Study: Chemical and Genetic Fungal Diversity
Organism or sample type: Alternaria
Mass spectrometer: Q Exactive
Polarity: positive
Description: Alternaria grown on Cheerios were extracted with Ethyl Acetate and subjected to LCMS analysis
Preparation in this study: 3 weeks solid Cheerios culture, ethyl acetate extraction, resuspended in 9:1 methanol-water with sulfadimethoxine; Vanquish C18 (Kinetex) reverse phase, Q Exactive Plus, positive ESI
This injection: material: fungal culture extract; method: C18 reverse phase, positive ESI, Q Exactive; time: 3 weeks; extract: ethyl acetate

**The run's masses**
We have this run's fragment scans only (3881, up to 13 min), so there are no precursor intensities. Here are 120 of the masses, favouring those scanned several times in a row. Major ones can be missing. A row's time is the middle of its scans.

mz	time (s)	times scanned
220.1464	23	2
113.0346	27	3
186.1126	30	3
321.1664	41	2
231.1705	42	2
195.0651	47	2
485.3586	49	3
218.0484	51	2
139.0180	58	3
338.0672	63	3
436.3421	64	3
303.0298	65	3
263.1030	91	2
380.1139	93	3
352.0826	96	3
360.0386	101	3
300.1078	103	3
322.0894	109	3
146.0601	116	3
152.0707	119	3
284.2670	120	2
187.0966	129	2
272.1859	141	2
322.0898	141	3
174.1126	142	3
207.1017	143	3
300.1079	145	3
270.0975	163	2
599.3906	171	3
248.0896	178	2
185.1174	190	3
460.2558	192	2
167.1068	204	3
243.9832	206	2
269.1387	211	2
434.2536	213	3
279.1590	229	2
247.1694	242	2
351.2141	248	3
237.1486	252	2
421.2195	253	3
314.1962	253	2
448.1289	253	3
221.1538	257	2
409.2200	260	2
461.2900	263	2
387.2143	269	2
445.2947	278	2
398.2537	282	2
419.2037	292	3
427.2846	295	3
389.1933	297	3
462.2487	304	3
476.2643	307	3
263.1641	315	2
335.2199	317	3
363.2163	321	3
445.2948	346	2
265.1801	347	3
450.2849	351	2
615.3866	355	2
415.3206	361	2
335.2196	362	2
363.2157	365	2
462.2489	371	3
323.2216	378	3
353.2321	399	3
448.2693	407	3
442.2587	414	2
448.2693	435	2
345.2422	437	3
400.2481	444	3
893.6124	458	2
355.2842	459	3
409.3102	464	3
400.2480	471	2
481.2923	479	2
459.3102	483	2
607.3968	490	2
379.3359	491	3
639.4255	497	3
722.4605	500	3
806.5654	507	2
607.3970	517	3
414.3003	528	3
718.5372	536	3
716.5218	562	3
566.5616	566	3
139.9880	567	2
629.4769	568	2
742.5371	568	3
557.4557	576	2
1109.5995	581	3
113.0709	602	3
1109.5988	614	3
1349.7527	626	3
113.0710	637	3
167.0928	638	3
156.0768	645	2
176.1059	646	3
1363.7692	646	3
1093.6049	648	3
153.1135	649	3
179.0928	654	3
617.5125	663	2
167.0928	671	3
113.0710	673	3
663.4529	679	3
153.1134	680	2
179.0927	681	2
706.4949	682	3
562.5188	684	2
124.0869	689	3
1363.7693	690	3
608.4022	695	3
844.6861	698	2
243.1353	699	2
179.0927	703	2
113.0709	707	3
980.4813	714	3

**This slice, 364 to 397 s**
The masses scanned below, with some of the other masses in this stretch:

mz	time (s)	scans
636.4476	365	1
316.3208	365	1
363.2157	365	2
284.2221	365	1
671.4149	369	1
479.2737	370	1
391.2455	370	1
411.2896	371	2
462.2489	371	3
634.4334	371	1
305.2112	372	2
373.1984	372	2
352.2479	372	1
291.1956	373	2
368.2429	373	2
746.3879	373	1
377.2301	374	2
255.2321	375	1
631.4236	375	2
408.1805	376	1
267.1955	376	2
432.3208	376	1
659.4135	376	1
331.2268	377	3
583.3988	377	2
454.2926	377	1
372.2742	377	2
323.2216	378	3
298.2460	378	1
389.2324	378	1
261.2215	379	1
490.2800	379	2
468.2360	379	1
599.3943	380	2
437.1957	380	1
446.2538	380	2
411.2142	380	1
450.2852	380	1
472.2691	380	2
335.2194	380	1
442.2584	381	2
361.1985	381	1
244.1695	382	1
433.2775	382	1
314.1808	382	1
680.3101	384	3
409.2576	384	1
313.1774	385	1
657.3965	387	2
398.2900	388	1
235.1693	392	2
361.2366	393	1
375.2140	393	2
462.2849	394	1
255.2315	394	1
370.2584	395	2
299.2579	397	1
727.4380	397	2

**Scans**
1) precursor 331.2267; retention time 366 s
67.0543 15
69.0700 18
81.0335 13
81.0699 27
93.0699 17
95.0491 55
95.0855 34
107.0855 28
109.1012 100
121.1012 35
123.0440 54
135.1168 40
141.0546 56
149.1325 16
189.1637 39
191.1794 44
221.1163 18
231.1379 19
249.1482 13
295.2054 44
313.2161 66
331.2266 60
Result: The ion is C21H31O3+. (p = 1.00) Class: Prenol lipids.

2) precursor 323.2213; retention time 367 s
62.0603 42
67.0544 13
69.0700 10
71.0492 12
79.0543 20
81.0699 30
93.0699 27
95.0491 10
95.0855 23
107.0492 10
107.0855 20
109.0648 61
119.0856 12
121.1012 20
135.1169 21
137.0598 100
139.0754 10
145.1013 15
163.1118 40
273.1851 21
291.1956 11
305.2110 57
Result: Assigned product ions: 305.2110 C19H29O3+, 163.1118 C11H15O+, 137.0598 C8H9O2+, 109.0648 C7H9O+, 93.0699 C7H9+, 81.0699 C6H9+. The ion is C19H31O4+. (p = 1.00)

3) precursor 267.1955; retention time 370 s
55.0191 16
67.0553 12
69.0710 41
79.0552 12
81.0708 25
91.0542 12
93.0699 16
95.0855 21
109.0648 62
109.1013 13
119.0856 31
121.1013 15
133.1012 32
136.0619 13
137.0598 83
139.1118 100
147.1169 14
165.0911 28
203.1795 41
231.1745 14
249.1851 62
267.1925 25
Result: Fragments: 139.1118 C9H15O+, 137.0598 C8H9O2+. The ion is C16H27O3+. (p = 0.99)

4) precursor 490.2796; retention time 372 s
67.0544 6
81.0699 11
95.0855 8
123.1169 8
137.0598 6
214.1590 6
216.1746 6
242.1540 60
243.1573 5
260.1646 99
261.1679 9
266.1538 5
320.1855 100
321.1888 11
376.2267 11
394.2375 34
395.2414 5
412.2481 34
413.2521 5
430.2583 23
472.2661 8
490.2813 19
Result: Mass differences fit C2H4O2 to 430.2583. Fragment formulas: 394.2375 C25H32NO3+, 320.1855 C18H26NO4+, 260.1646 C16H22NO2+, 242.1540 C16H20NO+. Best ion formula, uncertain: C27H40NO7+. (p = 0.90)

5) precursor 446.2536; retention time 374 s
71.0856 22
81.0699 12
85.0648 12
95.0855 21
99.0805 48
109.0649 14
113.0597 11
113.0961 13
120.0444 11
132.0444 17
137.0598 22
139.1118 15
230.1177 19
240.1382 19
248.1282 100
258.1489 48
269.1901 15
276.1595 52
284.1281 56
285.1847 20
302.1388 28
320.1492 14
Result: Assigned product ions: 284.1281 C17H18NO3+, 248.1282 C14H18NO3+. Likely formula C25H35NO6 ([M+H]+, ion C25H36NO6+). (p = 0.76)

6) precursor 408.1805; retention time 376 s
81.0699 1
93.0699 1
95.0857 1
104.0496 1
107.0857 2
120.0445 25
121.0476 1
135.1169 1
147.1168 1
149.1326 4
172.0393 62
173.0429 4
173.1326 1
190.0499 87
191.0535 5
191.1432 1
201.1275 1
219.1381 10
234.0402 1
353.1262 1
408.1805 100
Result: Assigned product ions: 190.0499 C10H8NO3+, 172.0393 C10H6NO2+. Best ion formula, uncertain: C24H26NO5+. (p = 0.76)

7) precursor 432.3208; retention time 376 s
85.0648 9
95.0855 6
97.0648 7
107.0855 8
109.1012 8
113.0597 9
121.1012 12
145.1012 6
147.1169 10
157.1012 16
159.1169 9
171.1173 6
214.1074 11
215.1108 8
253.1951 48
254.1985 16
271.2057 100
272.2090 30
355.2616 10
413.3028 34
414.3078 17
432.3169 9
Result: Candidate ion formulas, none certain: C25H42N3O3+, score 0.60. Top candidate: [M+H]+ of C25H41N3O3. Under C25H42N3O3+: assigned ions: 271.2057 C19H27O+, 253.1951 C19H25+, 157.1012 C12H13+, 147.1169 C11H15+.

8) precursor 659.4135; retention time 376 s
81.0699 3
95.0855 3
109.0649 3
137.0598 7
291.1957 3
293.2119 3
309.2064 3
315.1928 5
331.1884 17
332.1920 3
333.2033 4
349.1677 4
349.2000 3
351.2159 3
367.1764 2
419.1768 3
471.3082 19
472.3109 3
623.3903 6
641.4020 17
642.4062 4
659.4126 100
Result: Mass differences fit H2O to 641.4020. Assigned ions: 641.4020 C36H58NaO8+, 471.3082 C27H44NaO5+, 331.1884 C18H28NaO4+. Best ion formula, uncertain: C36H60NaO9+. (p = 0.84)

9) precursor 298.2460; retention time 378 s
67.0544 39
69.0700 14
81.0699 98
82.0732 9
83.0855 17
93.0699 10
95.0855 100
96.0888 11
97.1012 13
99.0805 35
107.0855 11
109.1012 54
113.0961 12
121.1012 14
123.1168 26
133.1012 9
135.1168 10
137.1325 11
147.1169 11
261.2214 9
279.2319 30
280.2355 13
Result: The ion is C18H33O3+. The selected precursor is its M+1 isotope peak. (p = 0.92)

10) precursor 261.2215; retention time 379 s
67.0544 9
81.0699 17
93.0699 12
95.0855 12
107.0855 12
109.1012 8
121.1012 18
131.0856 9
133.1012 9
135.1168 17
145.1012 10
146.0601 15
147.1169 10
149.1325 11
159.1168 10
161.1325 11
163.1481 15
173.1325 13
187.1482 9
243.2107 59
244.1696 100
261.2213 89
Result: Mass differences fit H2O to 243.2107. Peaks explained: 243.2107 C18H27+, 135.1168 C10H15+. The ion is C18H29O+. (p = 1.00)

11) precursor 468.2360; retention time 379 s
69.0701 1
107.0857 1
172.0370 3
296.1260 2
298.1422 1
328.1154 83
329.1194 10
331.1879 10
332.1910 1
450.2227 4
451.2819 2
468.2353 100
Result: Appears at about the same time as scan 5, and together they fit one molecule, C25H35NO6, as [M+H]+ there and [M+Na]+ here. So this ion is probably C25H35NNaO6+.

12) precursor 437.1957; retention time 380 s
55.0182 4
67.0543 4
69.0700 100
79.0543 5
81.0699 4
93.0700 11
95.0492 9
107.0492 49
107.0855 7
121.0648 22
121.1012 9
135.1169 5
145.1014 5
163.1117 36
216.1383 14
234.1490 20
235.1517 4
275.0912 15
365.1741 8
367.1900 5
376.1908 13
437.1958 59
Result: Fragment formulas: 275.0912 C15H15O5+, 163.1117 C11H15O+, 121.0648 C8H9O+, 107.0492 C7H7O+, 93.0700 C7H9+, 69.0700 C5H9+. Best ion formula, uncertain: C26H29O6+. (p = 0.56)

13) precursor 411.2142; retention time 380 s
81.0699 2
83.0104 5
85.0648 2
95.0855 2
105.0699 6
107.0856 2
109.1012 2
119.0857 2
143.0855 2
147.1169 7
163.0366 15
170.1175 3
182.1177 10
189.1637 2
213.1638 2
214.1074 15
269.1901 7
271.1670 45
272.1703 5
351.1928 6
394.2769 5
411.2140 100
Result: Mass differences fit C2H4O2 to 351.1928. Assigned ions: 271.1670 C16H24NaO2+, 163.0366 C7H8NaO3+. Likely formula C23H32O5 ([M+Na]+, ion C23H32NaO5+). (p = 0.89).
Possible structures for C23H32O5 [M+Na]+ (probability): 0.11 Tricycloalternarene b, CC(=O)OCC(C)=CCCC(C)C1=CCC2(C)OC3=C(CC12)C(=O)C(O)CC3; 0.89 something else

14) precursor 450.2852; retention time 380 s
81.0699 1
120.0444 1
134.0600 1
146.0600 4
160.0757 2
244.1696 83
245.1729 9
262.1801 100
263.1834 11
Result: Best ion formula, uncertain: C25H40NO6+. This scan alone may not settle the call. (p = 0.77)

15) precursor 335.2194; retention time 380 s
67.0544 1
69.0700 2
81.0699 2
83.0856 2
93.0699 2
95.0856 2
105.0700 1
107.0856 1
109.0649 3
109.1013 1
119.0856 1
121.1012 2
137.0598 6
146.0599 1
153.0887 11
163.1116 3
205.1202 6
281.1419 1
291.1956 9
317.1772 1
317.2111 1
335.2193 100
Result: Likely formula C18H32O4 ([M+Na]+, ion C18H32NaO4+). This scan alone may not settle the call. (p = 0.91)

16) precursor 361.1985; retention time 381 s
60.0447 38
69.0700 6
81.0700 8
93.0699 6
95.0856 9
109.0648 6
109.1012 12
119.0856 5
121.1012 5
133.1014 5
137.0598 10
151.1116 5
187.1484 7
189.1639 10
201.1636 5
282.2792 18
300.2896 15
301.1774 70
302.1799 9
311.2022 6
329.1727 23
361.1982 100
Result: Mass differences fit CH4O to 329.1727, C2H4O2 to 301.1774. Likely formula C19H30O5 ([M+Na]+, ion C19H30NaO5+). (p = 0.75).
Possible structures for C19H30O5 [M+Na]+ (probability): 0.08 CC(=O)OC1CC(C)(OC(C)=O)C(C=O)C2(C)CCCC(C)(C)C12; 0.06 Shiromodiol diacetate, CC(=O)OC1CC(C)=CCCC2(C)OC2C(OC(C)=O)C1C(C)C; 0.04 C=C1CCC(OC(C)=O)C(C)(CO)C1CCC(C)=CCC(=O)OC (in silico); 0.82 something else

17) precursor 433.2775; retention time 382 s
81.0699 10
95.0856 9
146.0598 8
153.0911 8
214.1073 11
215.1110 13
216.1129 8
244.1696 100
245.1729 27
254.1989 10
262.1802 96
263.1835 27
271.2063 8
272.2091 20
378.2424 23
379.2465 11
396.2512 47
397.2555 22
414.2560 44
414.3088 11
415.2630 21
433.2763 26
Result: Fragments with one fitting formula: 153.0911 C9H13O2+, 95.0856 C7H11+, 81.0699 C6H9+.

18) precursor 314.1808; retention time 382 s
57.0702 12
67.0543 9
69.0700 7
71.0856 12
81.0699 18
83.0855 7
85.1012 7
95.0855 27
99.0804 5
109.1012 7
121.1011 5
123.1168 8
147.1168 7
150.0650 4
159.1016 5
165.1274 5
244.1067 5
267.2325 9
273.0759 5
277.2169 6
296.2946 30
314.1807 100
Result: Best ion formula, uncertain: C12H28NO8+. This spectrum alone may not be enough to confirm it. (p = 0.63)

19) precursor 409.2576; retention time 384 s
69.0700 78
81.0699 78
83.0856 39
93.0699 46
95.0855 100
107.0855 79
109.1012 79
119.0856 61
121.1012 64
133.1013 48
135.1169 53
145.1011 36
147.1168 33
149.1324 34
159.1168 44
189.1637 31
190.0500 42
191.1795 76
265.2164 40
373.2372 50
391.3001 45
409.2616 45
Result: Mass differences fit 2 H2O to 373.2372. Best ion formula, uncertain: C23H37O6+. This scan alone may not settle the call. (p = 0.81)

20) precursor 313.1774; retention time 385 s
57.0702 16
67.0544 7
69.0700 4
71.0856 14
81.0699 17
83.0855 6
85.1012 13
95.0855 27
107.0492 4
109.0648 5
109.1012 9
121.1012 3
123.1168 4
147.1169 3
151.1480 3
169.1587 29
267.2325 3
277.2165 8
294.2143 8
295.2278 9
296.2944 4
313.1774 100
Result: Likely formula C18H26O3 ([M+Na]+, ion C18H26NaO3+). This scan alone may not settle the call. (p = 0.75)

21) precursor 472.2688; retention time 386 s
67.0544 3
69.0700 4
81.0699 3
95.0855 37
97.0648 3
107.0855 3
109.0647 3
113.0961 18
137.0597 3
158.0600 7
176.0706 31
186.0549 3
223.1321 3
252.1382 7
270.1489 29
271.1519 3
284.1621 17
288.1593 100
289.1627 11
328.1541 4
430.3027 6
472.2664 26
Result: Peaks explained: 288.1593 C17H22NO3+, 95.0855 C7H11+. Best ion formula, uncertain: C27H38NO6+. (p = 0.77)

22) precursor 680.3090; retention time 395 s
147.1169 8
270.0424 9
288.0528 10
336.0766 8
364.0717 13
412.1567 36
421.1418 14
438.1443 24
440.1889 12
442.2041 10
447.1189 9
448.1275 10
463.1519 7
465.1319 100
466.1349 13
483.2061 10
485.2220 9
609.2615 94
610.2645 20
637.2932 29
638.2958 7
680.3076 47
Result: Fragments with one fitting formula: 147.1169 C11H15+.

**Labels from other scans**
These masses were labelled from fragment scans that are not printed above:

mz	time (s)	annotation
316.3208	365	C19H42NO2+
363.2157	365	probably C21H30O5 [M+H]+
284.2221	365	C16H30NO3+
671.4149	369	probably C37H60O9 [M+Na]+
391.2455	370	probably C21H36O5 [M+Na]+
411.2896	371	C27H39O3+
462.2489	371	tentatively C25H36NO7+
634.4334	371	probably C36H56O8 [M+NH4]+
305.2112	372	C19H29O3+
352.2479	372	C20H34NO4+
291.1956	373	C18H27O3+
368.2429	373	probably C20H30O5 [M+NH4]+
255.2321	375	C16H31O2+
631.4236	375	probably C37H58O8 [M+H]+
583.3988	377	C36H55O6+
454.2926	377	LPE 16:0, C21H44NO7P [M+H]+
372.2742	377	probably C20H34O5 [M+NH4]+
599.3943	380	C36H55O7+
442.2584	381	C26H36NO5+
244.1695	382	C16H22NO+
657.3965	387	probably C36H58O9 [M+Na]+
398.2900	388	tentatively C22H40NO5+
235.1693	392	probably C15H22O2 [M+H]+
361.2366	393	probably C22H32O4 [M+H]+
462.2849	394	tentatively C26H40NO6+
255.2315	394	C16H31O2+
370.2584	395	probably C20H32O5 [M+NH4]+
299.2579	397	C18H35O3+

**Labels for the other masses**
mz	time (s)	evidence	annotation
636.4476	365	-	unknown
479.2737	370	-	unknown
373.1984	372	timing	probably [M+Na]+ of the molecule that gives 368.2429 (C20H30O5)
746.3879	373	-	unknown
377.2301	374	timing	probably [M+Na]+ of the molecule that gives 372.2742 (C20H34O5)
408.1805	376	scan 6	tentatively C24H26NO5+
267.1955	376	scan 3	C16H27O3+
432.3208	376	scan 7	unknown
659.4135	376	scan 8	tentatively C36H60NaO9+
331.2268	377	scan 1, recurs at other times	C21H31O3+ (perhaps background, or a peak's tail)
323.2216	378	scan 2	C19H31O4+
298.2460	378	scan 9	perhaps an isotope peak of C18H33O3+
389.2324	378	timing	probably [M+H]+ of the molecule that gives 411.2142 (C23H32O5)
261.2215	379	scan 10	C18H29O+
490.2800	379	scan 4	tentatively C27H40NO7+
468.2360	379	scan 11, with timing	probably [M+Na]+ of the molecule that gives 446.2538 (C25H35NO6)
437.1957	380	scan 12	tentatively C26H29O6+
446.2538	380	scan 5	probably C25H35NO6 [M+H]+
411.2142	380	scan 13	probably C23H32O5 [M+Na]+
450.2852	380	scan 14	tentatively C25H40NO6+
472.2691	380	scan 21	tentatively C27H38NO6+
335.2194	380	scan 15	probably C18H32O4 [M+Na]+
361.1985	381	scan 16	probably C19H30O5 [M+Na]+
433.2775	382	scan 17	unknown
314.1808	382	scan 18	tentatively C12H28NO8+
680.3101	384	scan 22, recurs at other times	unknown (perhaps background, or a peak's tail)
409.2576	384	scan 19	tentatively C23H37O6+
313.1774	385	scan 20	probably C18H26O3 [M+Na]+
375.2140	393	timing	probably [M+Na]+ of the molecule that gives 370.2584 (C20H32O5)
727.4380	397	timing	probably [2M+Na]+ of the molecule that gives 370.2584 (C20H32O5)

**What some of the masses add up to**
- At 373 s, 2 masses probably come from one molecule, C20H30O5: 368.2429 [M+NH4]+ and 373.1984 [M+Na]+.
- At 377 s, 2 masses probably come from one molecule, C20H34O5: 372.2742 [M+NH4]+ and 377.2301 [M+Na]+.
- At 380 s, 2 masses probably come from one molecule, C25H35NO6: 446.2538 [M+H]+ and 468.2360 [M+Na]+.
- At 380 s, 2 masses probably come from one molecule, C23H32O5: 411.2142 [M+Na]+ and 389.2324 [M+H]+.
- At 395 s, 3 masses probably come from one molecule, C20H32O5: 370.2584 [M+NH4]+, 375.2140 [M+Na]+ and 727.4380 [2M+Na]+.